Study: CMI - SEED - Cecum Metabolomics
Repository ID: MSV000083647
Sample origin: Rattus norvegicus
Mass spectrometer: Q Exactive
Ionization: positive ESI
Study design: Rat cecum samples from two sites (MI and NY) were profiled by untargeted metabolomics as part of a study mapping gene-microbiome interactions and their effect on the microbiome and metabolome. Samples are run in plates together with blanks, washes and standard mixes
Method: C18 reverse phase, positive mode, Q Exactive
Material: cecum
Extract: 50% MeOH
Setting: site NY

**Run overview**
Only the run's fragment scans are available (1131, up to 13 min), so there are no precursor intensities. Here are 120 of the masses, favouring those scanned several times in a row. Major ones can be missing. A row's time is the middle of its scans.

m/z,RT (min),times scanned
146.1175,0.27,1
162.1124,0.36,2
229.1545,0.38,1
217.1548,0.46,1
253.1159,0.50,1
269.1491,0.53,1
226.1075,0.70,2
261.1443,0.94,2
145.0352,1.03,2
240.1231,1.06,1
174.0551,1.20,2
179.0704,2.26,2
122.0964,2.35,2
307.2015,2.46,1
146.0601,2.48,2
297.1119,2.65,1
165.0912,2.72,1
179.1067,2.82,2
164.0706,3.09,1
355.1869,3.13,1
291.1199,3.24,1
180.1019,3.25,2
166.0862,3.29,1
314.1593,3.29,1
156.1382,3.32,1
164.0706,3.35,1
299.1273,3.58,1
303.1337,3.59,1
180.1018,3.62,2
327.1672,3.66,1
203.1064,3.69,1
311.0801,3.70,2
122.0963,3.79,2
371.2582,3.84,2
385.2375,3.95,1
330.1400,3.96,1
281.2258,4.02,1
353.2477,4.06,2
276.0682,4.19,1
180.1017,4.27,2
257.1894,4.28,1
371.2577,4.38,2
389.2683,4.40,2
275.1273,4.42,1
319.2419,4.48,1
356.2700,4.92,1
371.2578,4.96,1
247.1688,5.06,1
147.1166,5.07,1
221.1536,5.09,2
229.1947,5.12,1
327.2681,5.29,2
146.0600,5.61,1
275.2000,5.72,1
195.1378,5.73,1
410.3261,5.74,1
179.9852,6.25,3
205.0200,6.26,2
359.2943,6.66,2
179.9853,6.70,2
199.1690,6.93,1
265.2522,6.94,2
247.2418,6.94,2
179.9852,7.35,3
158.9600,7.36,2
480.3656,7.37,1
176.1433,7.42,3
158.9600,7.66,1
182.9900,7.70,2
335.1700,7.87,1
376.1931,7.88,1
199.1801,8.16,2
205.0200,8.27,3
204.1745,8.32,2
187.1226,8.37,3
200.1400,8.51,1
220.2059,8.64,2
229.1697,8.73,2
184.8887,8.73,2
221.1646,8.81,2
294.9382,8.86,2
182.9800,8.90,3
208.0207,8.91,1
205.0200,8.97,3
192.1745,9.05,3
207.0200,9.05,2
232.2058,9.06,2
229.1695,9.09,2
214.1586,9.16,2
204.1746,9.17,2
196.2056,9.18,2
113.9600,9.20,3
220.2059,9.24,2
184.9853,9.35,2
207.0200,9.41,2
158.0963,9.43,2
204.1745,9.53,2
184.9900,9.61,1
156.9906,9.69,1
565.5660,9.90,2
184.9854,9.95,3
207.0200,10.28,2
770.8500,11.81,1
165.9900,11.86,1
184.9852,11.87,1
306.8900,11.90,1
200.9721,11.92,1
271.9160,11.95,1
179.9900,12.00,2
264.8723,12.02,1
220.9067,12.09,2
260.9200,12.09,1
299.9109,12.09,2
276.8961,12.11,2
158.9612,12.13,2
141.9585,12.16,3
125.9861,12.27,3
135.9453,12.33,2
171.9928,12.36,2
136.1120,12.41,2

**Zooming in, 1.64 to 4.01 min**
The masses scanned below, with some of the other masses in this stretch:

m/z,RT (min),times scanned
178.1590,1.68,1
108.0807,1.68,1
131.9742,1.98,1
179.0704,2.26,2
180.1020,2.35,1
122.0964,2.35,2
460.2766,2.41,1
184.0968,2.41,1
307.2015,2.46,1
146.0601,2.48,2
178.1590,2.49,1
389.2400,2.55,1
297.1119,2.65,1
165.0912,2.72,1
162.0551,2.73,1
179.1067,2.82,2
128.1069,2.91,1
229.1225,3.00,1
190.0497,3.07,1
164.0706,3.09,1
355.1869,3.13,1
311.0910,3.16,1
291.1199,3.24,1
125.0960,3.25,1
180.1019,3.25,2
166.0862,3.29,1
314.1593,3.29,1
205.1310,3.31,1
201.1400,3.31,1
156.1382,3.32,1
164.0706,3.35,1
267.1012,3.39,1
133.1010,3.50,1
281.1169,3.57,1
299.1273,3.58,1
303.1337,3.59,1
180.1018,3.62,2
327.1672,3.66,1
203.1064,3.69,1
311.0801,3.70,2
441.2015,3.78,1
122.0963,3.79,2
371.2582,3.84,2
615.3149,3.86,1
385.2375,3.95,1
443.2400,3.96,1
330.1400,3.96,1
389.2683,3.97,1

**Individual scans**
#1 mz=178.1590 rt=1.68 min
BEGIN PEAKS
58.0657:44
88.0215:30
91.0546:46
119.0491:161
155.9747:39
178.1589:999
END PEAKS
Ion formula probably C12H20N+.

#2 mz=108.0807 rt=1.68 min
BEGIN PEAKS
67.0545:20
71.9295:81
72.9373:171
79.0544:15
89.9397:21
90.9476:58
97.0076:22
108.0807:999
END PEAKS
Ion formula probably C7H10N+.

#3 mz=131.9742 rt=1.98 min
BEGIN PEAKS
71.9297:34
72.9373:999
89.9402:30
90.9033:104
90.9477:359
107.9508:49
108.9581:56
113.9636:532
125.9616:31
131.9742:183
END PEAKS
Likely inorganic or metal-containing ion. Confidence 0.80.

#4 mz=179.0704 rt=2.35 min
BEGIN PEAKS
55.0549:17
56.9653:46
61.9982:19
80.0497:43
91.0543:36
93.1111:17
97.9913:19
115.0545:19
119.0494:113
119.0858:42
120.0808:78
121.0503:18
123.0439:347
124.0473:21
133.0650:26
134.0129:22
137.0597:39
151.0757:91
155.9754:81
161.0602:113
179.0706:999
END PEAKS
Losses from the precursor: H2O to 161.0602, CO to 151.0757, C2H2O to 137.0597, C2H4O2 to 119.0494. Ranked ion formulas (unconfirmed): C10H11O3+ 0.93. If right, neutral C10H10O3, [M+H]+. Assuming C10H11O3+: assigned ions: 161.0602 C10H9O2+, 151.0757 C9H11O2+, 137.0597 C8H9O2+, 133.0650 C9H9O+, 123.0439 C7H7O2+, 119.0494 C8H7O+, 115.0545 C9H7+, 91.0543 C7H7+, 55.0549 C4H7+. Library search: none.

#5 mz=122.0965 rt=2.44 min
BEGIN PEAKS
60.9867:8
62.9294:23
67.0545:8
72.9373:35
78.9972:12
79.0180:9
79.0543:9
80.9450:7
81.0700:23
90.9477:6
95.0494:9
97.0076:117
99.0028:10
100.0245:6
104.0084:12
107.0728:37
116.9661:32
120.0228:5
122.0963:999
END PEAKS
Ion formula probably C8H12N+. A better scan would help confirm this.

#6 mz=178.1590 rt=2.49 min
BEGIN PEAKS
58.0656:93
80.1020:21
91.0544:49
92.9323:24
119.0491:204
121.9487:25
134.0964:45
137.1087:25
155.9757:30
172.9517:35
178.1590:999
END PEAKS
Ion formula probably C12H20N+.

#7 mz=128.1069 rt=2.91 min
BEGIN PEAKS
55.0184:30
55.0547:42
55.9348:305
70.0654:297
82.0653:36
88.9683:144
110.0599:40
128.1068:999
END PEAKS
Ion formula probably C7H14NO+.

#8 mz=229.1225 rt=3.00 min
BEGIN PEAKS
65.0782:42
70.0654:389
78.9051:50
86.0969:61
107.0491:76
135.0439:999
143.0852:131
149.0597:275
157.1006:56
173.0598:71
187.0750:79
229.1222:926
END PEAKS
By mass alone: 157.1006 C12H13+, 143.0852 C11H11+, 107.0491 C7H7O+, 86.0969 C5H12N+, 70.0654 C4H8N+. No formula scored well. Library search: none.

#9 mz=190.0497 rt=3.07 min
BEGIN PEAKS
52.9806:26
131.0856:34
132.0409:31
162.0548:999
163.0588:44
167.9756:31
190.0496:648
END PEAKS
Tentatively Kynurenic acid, O=C(O)c1cc(=O)c2ccccc2[nH]1 (C10H7NO3, [M+H]+). Confidence 0.52.
Peaks:
  162.0548 = C9H8NO2+ loss of CO
  190.0496 = precursor
Possible structures for C10H7NO3 [M+H]+ (probability):
  0.52 Kynurenic acid, O=C(O)c1cc(=O)c2ccccc2[nH]1
  0.07 8-hydroxy-2-quinolinecarboxylic acid, O=C(O)c1ccc2cccc(O)c2n1
  0.41 none of these

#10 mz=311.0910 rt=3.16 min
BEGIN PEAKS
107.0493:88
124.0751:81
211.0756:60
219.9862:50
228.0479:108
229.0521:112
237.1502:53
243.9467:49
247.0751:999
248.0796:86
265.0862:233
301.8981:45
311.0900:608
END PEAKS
C18H15O5+; most likely C18H14O5 as [M+H]+. No structure assigned. Confidence 0.85.
Peaks:
  107.0493 = C7H7O+
  211.0756 = C14H11O2+ loss of C4H4O3
  247.0751 = C17H11O2+ loss of CH2O2 + H2O
  265.0862 = C17H13O3+ loss of CH2O2
  311.0900 = precursor

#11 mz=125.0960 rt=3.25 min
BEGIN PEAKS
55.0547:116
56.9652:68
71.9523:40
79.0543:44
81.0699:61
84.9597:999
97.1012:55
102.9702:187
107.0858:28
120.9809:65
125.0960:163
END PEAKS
C8H13O+; most likely C8H12O as [M+H]+. No structure assigned. Some main peaks are unassigned, so the spectrum may be mixed.

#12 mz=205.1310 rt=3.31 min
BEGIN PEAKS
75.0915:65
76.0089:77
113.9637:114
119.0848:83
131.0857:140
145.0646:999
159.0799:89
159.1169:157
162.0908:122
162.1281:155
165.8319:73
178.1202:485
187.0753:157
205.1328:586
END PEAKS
Ion formula probably C10H18N2NaO+. A better scan would help confirm this.

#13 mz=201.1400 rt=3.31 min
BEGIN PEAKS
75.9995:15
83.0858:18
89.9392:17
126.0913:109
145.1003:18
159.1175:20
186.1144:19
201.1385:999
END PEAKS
By mass alone: 83.0858 C6H11+. No formula scored well. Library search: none.

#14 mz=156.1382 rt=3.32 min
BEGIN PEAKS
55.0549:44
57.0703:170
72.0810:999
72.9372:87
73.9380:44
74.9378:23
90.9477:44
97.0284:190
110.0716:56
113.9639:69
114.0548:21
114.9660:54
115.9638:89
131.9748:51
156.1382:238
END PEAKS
C9H18NO+; most likely C9H17NO as [M+H]+. No structure assigned. Confidence 0.78.
Peaks:
  55.0549 = C4H7+ loss of C5H11NO
  57.0703 = C4H9+ loss of C5H9NO
  72.0810 = C4H10N+ loss of C5H8O
  156.1382 = precursor

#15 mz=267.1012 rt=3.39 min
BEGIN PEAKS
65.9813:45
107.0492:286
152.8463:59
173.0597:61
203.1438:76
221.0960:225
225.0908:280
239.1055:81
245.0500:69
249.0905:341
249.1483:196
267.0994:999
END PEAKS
Losses from the precursor: H2O to 249.0905, CO to 239.1055, C2H2O to 225.0908, CH2O2 to 221.0960. Ranked ion formulas (unconfirmed): C17H15O3+ 0.97. Assuming C17H15O3+: fragment formulas: 249.0905 C17H13O2+, 225.0908 C15H13O2+, 221.0960 C16H13O+, 173.0597 C11H9O2+, 107.0492 C7H7O+. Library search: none.

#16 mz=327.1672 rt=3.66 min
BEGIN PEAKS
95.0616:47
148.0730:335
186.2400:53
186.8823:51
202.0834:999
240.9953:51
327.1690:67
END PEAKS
Ion formula probably C17H24N2NaO3+. Confidence 0.74.
Peaks:
  148.0730 = C7H11NNaO+ loss of C10H13NO2
  202.0834 = C10H13NNaO2+ loss of C7H11NO
  327.1690 = precursor

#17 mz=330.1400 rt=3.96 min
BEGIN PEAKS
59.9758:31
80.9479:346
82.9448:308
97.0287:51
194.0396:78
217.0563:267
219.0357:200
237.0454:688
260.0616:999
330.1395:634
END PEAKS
C12H20N5O6+; most likely C6H8N2O3 as [2M+NH4]+. No structure assigned. Confidence 0.89. Likely class: Diazines. Another ion of the same compound would help confirm this.
Peaks:
  97.0287 = C5H5O2+
  217.0563 = C6H9N4O5+ loss of C6H11NO
  219.0357 = C5H7N4O6+ loss of C7H13N
  260.0616 = C7H10N5O6+ loss of C5H10
  330.1395 = precursor

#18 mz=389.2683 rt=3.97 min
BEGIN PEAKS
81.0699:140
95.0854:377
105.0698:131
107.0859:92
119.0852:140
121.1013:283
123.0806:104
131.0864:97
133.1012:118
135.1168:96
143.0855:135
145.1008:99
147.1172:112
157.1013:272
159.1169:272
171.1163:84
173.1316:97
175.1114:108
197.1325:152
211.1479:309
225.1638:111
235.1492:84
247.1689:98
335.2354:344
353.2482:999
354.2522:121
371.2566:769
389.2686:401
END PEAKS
C24H37O4+; most likely C24H40O6 as [M+H-2H2O]+. No structure assigned. Confidence 0.81. Likely class: Steroids and steroid derivatives.
Peaks:
  81.0699 = C6H9+
  95.0854 = C7H11+
  105.0698 = C8H9+
  107.0859 = C8H11+
  119.0852 = C9H11+
  121.1013 = C9H13+
  123.0806 = C8H11O+
  131.0864 = C10H11+
  133.1012 = C10H13+
  135.1168 = C10H15+
  143.0855 = C11H11+
  145.1008 = C11H13+
  147.1172 = C11H15+
  157.1013 = C12H13+
  159.1169 = C12H15+
  171.1163 = C13H15+
  173.1316 = C13H17+
  175.1114 = C12H15O+
  197.1325 = C15H17+ loss of C9H20O4
  211.1479 = C16H19+ loss of C8H18O4
  225.1638 = C17H21+ loss of C7H16O4
  247.1689 = C16H23O2+ loss of C8H14O2
  353.2482 = C24H33O2+ loss of 2 H2O
  371.2566 = C24H35O3+ loss of H2O
  389.2686 = precursor
Possible structures (probability):
  0.11 3beta,7alpha,12alpha-Trihydroxychol-5-en-24-oic Acid, CC(CCC(=O)O)C1CCC2C3C(O)C=C4CC(O)CCC4(C)C3CC(O)C12C as [M+H-H2O]+
  0.05 CC(CCC(=O)O)C1CCC2C3C(O)C(O)C4CC(O)CCC4(C)C3CC(O)C12C as [M+H-2H2O]+
  0.04 CC(CCC(=O)O)C1CCC2C3C(=O)C(O)C4CC(O)CCC4(C)C3CCC12C as [M+H-H2O]+
  0.80 none of these

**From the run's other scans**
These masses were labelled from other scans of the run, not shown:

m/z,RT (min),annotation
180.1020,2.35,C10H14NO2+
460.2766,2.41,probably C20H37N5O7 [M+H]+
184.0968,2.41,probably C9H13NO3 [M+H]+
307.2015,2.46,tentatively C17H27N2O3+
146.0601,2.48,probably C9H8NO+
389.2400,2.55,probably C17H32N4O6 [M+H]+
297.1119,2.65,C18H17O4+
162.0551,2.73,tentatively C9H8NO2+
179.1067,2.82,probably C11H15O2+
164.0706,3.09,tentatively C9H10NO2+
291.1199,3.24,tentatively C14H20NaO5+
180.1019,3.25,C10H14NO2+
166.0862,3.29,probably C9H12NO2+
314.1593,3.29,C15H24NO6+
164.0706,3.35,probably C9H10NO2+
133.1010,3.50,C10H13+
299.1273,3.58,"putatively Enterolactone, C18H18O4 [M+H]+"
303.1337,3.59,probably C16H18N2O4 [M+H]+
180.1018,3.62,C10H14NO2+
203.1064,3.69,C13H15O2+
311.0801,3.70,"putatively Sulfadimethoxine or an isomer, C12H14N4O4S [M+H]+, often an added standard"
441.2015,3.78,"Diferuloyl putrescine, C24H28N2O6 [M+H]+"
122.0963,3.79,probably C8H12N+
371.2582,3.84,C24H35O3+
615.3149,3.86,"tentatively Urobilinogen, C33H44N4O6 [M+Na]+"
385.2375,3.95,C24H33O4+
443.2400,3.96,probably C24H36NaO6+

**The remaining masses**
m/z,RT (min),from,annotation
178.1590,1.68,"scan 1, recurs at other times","tentatively C12H20N+ (perhaps background, or a peak's tail)"
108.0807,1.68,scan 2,tentatively C7H10N+
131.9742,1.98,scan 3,probably an inorganic or metal-containing ion
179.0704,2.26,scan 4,unassigned
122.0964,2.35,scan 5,tentatively C8H12N+
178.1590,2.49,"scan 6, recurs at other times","tentatively C12H20N+ (perhaps background, or a peak's tail)"
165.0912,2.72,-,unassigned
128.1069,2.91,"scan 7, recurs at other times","tentatively C7H14NO+ (perhaps background, or a peak's tail)"
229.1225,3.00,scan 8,unassigned
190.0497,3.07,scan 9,"tentatively Kynurenic acid, C10H7NO3 [M+H]+"
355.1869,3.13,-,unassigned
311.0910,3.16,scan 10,probably C18H14O5 [M+H]+
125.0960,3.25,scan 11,probably C8H12O [M+H]+ (the spectrum may be mixed)
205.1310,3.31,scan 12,tentatively C10H18N2NaO+
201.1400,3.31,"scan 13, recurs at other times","unassigned (perhaps background, or a peak's tail)"
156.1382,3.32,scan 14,probably C9H17NO [M+H]+
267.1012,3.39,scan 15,unassigned
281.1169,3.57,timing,probably [M+H-H2O]+ of the molecule that gives 299.1273 (putatively Enterolactone)
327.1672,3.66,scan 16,tentatively C17H24N2NaO3+
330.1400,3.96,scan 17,probably C6H8N2O3 [2M+NH4]+
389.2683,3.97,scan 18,probably C24H40O6 [M+H-2H2O]+

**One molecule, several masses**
- At 3.58 min, 2 masses probably come from one molecule, putatively Enterolactone (C18H18O4): 299.1273 [M+H]+ and 281.1169 [M+H-H2O]+.